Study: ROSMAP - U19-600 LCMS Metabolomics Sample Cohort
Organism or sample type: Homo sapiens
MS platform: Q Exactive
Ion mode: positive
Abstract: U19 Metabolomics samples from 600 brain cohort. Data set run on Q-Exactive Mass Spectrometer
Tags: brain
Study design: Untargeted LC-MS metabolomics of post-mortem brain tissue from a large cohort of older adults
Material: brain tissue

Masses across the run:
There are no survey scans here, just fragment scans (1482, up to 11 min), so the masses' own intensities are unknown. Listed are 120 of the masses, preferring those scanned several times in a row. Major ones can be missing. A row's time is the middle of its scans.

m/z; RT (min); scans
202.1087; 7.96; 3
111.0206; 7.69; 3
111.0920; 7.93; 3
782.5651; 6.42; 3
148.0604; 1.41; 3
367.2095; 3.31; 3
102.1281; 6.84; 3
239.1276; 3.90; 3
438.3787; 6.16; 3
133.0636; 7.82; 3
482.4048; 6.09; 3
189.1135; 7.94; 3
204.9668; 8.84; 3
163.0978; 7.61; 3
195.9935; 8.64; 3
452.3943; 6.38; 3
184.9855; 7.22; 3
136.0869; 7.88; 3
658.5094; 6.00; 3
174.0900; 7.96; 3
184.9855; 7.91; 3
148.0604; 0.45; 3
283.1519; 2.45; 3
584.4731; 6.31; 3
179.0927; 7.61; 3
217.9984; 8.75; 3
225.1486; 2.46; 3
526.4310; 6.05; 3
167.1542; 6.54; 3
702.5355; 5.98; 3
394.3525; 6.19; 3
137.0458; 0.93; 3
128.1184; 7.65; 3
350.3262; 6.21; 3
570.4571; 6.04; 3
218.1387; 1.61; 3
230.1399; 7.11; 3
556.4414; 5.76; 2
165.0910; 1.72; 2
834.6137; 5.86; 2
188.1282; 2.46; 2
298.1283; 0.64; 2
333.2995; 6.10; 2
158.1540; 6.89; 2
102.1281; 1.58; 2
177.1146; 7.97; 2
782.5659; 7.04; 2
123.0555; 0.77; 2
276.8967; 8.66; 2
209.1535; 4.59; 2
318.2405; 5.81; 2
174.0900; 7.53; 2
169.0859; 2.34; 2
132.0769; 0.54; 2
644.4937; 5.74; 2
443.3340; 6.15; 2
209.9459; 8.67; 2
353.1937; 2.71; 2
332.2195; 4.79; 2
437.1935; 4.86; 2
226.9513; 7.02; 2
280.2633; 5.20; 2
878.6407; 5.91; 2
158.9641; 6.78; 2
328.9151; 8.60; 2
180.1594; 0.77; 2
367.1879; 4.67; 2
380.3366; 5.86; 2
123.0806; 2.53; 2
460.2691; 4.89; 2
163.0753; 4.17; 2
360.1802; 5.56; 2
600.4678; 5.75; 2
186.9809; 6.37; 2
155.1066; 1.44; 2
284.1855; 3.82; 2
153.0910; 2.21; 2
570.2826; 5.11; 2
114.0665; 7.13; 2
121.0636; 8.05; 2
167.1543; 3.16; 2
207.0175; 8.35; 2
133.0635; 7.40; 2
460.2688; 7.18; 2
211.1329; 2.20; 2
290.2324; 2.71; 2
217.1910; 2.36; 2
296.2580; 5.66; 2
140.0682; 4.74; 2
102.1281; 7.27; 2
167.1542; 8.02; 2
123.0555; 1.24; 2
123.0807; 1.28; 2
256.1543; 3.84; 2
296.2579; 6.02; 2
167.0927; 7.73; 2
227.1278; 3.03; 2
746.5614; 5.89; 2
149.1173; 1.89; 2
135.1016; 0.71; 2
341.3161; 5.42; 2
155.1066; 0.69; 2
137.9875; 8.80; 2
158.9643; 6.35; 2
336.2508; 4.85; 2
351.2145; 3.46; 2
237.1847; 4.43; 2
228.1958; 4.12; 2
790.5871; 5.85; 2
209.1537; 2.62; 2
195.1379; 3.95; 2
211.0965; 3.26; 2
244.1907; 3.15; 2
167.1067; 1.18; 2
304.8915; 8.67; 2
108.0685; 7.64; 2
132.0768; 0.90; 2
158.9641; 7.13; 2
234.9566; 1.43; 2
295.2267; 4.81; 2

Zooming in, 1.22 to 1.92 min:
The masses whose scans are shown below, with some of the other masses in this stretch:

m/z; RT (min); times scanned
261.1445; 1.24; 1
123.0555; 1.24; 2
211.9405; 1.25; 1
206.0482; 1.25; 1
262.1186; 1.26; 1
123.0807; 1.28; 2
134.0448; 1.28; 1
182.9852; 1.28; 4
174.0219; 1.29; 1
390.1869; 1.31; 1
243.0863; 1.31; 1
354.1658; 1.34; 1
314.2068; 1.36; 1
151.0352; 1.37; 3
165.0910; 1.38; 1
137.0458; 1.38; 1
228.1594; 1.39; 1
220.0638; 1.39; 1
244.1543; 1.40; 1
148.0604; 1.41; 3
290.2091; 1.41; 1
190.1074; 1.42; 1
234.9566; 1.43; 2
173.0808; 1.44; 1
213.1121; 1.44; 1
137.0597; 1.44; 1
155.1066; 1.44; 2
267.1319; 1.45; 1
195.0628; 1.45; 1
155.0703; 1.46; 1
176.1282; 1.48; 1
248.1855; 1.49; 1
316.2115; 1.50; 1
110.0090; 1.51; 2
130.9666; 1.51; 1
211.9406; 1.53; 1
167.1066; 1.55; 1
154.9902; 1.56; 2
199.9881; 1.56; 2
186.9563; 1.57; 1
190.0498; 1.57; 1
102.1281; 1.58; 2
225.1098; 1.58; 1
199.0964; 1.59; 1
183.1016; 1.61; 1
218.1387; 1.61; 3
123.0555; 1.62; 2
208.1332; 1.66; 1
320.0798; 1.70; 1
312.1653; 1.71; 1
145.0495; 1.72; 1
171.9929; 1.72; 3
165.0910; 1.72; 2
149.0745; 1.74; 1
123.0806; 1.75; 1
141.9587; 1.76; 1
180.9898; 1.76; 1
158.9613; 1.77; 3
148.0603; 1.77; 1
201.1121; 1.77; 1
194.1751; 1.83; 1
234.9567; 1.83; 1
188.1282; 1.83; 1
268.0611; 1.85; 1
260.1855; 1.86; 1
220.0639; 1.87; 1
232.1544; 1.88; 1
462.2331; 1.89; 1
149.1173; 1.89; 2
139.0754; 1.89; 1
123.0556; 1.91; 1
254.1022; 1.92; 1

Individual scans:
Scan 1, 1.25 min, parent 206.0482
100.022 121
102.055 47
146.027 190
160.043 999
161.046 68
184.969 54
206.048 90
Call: Level 3: related to the [M+H]+ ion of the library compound, CSCCNC(CC(=O)O)C(=O)O, with -H2 (-2.0157 Da). Ion C7H12NO4S+, neutral C7H11NO4S. The link is tentative.

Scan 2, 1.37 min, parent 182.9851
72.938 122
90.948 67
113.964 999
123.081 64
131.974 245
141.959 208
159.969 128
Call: Likely inorganic or metal-containing ion.

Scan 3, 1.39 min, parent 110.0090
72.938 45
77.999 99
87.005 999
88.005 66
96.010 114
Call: Reads as magnesium adduct ion (MgC3H4NO2+).

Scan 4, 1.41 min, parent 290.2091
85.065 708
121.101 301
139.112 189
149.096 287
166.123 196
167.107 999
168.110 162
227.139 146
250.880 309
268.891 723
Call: By mass alone: 166.123 C10H16NO+, 139.112 C9H15O+, 121.101 C9H13+, 85.065 C5H9O+.

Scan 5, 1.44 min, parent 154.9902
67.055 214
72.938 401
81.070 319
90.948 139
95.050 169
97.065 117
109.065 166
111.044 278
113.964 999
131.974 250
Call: Reads as iron adduct ion (FeC4H7N2O+).

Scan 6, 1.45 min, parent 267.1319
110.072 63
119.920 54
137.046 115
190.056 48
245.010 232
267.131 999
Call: By mass alone: 110.072 C5H8N3+.

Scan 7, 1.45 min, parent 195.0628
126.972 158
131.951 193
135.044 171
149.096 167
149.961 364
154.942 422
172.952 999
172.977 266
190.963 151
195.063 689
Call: Composition C8H12NaO4+; not identified further. Another ion of the same compound would help confirm this. Much of the strong signal is not assigned to this ion.

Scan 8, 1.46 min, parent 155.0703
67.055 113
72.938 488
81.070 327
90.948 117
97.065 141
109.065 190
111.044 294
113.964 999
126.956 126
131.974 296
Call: Composition C8H11O3+; not identified further. Much of the strong signal is not assigned to this ion.

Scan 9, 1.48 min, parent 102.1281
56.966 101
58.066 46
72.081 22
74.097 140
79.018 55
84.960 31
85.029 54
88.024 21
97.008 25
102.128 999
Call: [M+H]+ of C6H15N; best candidate, uncertain: Triethylamine, CCN(CC)CC.

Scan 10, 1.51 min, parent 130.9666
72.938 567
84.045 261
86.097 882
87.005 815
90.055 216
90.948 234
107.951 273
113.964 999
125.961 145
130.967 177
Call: Reads as iron adduct ion (FeC2H5NO2+).

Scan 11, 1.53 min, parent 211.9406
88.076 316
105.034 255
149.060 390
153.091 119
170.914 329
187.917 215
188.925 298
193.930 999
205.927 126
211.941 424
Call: Likely inorganic or metal-containing ion.

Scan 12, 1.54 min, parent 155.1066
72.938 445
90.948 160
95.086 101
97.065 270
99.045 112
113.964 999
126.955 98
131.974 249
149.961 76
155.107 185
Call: Likely formula C9H14O2 ([M+H]+, ion C9H15O2+). Much of the strong signal is not assigned to this ion.

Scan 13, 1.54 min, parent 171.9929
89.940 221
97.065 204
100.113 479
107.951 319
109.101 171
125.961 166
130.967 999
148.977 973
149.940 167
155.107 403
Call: Likely inorganic or metal-containing ion.

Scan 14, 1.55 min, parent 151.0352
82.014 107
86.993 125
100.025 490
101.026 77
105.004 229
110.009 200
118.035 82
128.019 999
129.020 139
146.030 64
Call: Reads as magnesium adduct ion (MgC5H7N2O2+).

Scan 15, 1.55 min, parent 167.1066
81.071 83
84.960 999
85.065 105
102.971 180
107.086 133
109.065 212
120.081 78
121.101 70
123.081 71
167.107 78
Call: Likely formula C10H14O2 ([M+H]+, ion C10H15O2+). Much of the strong signal is not assigned to this ion.

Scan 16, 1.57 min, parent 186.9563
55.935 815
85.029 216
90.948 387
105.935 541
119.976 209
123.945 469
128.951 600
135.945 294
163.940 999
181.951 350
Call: Likely inorganic or metal-containing ion.

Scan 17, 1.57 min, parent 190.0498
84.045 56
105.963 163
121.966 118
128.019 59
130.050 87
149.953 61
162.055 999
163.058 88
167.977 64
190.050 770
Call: Likely Kynurenic acid, O=C(O)c1cc(=O)c2ccccc2[nH]1 (C10H7NO3, [M+H]+). Class: Quinolines and derivatives.
Possible structures for C10H7NO3 [M+H]+ (probability): Kynurenic acid, O=C(O)c1cc(=O)c2ccccc2[nH]1, p=81% | none of these, p=19%

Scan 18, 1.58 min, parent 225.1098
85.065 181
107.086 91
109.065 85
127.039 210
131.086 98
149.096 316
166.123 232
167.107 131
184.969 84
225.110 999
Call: Likely formula C10H18O4 ([M+Na]+, ion C10H18NaO4+).
Possible structures for C10H18O4 [M+Na]+ (probability): Sebacic acid, O=C(O)CCCCCCCCC(=O)O, p=7% | 5-(2,5-dihydroxyhexyl)oxolan-2-one, CC(O)CCC(O)CC1CCC(=O)O1, p=4% | none of these, p=89%

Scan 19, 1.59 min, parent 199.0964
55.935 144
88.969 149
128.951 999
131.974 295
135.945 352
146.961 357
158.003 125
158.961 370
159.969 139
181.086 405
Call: Composition C10H15O4+; not identified further. This scan alone may not settle the call. Much of the strong signal is not assigned to this ion.

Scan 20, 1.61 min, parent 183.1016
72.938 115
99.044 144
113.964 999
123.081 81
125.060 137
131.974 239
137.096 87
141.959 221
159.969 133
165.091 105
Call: Composition C10H15O3+; not identified further. May be an in-source fragment. Much of the strong signal is not assigned to this ion.

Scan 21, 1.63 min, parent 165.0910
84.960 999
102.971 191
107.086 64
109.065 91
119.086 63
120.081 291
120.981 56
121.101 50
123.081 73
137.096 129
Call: Precursor loses CO to 137.096. By mass alone: 137.096 C9H13O+, 123.081 C8H11O+, 120.081 C8H10N+, 109.065 C7H9O+, 107.086 C8H11+.

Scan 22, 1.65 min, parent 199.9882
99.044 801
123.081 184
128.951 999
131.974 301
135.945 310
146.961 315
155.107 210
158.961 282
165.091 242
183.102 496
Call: Reads as iron adduct ion (FeC5H8N2O3+).

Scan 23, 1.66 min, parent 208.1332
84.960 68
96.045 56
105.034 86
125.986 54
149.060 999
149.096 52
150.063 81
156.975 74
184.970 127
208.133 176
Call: Likely Benzoylcholine, C[N+](C)(C)CCOC(=O)c1ccccc1 (C12H18NO2, [M]+). Class: Benzene and substituted derivatives.
Possible structures for C12H18NO2 [M]+ (probability): Benzoylcholine, C[N+](C)(C)CCOC(=O)c1ccccc1, p=81% | none of these, p=19%

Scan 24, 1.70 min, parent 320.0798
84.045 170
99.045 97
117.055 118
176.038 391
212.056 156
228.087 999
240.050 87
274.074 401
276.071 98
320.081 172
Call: Precursor loses CH2O2 to 274.074. By mass alone: 117.055 C5H9O3+, 99.045 C5H7O2+, 84.045 C4H6NO+.

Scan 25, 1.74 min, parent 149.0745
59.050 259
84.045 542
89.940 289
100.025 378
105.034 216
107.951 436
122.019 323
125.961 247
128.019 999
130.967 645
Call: Tentative composition C5H13N2OS+. The call may need more than this one scan. Much of the strong signal is not assigned to this ion.

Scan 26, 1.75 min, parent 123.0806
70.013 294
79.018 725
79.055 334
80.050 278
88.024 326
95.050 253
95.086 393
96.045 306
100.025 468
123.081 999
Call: Likely formula C8H10O ([M+H]+, ion C8H11O+).

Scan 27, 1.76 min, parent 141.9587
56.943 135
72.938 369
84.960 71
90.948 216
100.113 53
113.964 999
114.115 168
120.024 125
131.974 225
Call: Likely inorganic or metal-containing ion.

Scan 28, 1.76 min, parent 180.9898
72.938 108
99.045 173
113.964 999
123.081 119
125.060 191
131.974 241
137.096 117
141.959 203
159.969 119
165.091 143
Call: Likely inorganic or metal-containing ion. This scan alone may not settle the call.

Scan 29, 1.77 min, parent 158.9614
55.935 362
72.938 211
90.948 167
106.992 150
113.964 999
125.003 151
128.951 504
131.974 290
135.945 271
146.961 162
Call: Likely salt cluster ion.

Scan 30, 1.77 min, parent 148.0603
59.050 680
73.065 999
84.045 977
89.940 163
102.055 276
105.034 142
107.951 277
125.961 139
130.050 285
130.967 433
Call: Likely glutamic acid, NC(CCC(=O)O)C(=O)O (C5H9NO4, [M+H]+).
Possible structures for C5H9NO4 [M+H]+ (probability): glutamic acid, NC(CCC(=O)O)C(=O)O, p=90% | none of these, p=10%

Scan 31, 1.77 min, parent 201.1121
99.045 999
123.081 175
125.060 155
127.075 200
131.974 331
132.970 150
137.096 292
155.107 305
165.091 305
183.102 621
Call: Likely formula C10H16O4 ([M+H]+, ion C10H17O4+).
Possible structures for C10H16O4 [M+H]+ (probability): 6,9-dioxo-decanoic acid, CC(=O)CCC(=O)CCCCC(=O)O, p=31% | none of these, p=69%

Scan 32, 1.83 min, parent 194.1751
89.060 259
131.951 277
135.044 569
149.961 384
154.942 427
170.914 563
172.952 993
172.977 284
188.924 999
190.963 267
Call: Likely inorganic or metal-containing ion.

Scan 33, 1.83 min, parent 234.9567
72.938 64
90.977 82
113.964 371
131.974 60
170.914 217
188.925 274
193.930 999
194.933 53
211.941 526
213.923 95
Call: Likely inorganic or metal-containing ion.

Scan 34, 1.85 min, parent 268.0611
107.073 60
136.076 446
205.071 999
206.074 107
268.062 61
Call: C10H12F3NO2S, [M+H]+: Cc1c(OCC(F)(F)F)ccnc1CS(C)=O or an isomer (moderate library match).

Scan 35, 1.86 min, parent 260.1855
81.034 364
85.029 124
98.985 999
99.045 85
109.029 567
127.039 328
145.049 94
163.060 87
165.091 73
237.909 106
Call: Tentative composition C13H26NO4+. Another ion of the same compound would help confirm this.

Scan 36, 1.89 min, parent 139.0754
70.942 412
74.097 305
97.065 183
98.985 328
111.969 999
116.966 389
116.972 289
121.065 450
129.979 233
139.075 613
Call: Composition C8H11O2+; not identified further. This scan alone may not settle the call. Much of the strong signal is not assigned to this ion.

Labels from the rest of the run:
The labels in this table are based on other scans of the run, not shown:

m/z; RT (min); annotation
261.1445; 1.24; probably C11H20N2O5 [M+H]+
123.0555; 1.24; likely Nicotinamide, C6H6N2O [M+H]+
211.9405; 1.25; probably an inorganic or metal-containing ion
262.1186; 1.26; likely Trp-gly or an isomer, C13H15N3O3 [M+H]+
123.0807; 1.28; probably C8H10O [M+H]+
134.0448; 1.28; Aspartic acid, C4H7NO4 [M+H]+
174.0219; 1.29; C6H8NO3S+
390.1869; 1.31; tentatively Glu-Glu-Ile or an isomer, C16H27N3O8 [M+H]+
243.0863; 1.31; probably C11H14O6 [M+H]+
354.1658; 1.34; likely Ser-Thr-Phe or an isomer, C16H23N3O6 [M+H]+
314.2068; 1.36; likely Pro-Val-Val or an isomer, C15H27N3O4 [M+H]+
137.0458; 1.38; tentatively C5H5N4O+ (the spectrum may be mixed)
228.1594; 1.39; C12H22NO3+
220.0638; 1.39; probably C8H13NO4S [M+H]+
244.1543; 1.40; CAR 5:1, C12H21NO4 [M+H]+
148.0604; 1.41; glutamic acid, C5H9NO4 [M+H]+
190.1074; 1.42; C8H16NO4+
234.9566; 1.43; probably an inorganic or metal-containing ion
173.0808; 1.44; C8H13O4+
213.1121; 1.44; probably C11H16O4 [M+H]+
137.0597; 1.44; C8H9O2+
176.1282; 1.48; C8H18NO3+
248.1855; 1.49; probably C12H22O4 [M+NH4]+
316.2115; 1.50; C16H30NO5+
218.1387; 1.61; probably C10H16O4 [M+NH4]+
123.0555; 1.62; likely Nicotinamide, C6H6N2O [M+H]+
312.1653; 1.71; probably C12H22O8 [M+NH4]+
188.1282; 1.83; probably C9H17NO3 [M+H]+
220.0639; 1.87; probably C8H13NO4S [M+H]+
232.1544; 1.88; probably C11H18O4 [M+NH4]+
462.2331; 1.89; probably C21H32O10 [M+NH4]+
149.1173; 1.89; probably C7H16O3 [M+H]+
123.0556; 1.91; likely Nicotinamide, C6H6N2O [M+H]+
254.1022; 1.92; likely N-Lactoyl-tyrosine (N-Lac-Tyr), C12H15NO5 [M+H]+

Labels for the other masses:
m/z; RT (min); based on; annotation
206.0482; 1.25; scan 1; probably C7H11NO4S [M+H]+
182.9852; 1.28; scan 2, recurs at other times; probably an inorganic or metal-containing ion (perhaps background, or a peak's tail)
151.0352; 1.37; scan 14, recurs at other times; probably a magnesium adduct ion (perhaps background, or a peak's tail)
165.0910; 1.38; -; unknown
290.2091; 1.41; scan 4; unknown
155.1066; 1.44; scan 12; probably C9H14O2 [M+H]+ (the spectrum may be mixed)
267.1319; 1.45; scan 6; unknown
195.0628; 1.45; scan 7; probably C8H12NaO4+ (the spectrum may be mixed)
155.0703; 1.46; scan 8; probably C8H11O3+ (the spectrum may be mixed)
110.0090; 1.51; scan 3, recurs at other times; probably a magnesium adduct ion (perhaps background, or a peak's tail)
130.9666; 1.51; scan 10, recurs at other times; probably an iron adduct ion (perhaps background, or a peak's tail)
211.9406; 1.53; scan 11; probably an inorganic or metal-containing ion
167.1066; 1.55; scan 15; probably C10H14O2 [M+H]+ (the spectrum may be mixed)
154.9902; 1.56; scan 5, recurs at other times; probably an iron adduct ion (perhaps background, or a peak's tail)
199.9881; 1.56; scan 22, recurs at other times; probably an iron adduct ion (perhaps background, or a peak's tail)
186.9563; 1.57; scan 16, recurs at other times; probably an inorganic or metal-containing ion (perhaps background, or a peak's tail)
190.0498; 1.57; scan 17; likely Kynurenic acid, C10H7NO3 [M+H]+
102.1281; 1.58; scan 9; tentatively Triethylamine, C6H15N [M+H]+, usually a lab contaminant
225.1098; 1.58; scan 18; probably C10H18O4 [M+Na]+
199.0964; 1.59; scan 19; probably C10H15O4+ (the spectrum may be mixed)
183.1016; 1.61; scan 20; probably C10H15O3+ (the spectrum may be mixed)
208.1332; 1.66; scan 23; likely Benzoylcholine, C12H18NO2 [M]+
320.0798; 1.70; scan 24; unknown
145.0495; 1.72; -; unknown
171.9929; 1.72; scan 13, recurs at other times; probably an inorganic or metal-containing ion (perhaps background, or a peak's tail)
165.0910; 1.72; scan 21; unknown
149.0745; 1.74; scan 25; tentatively C5H13N2OS+ (the spectrum may be mixed)
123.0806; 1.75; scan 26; probably C8H10O [M+H]+
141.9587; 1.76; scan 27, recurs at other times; probably an inorganic or metal-containing ion (perhaps background, or a peak's tail)
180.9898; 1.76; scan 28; probably an inorganic or metal-containing ion
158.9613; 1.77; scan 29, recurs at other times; probably a salt cluster ion (perhaps background, or a peak's tail)
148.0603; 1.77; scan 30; likely glutamic acid, C5H9NO4 [M+H]+
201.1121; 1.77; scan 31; probably C10H16O4 [M+H]+
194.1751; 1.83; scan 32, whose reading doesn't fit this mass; unknown
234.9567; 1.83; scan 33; probably an inorganic or metal-containing ion
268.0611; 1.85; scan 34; tentatively Cc1c(OCC(F)(F)F)ccnc1CS(C)=O or an isomer, C10H12F3NO2S [M+H]+
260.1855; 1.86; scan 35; tentatively C13H26NO4+
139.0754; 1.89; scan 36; probably C8H11O2+ (the spectrum may be mixed)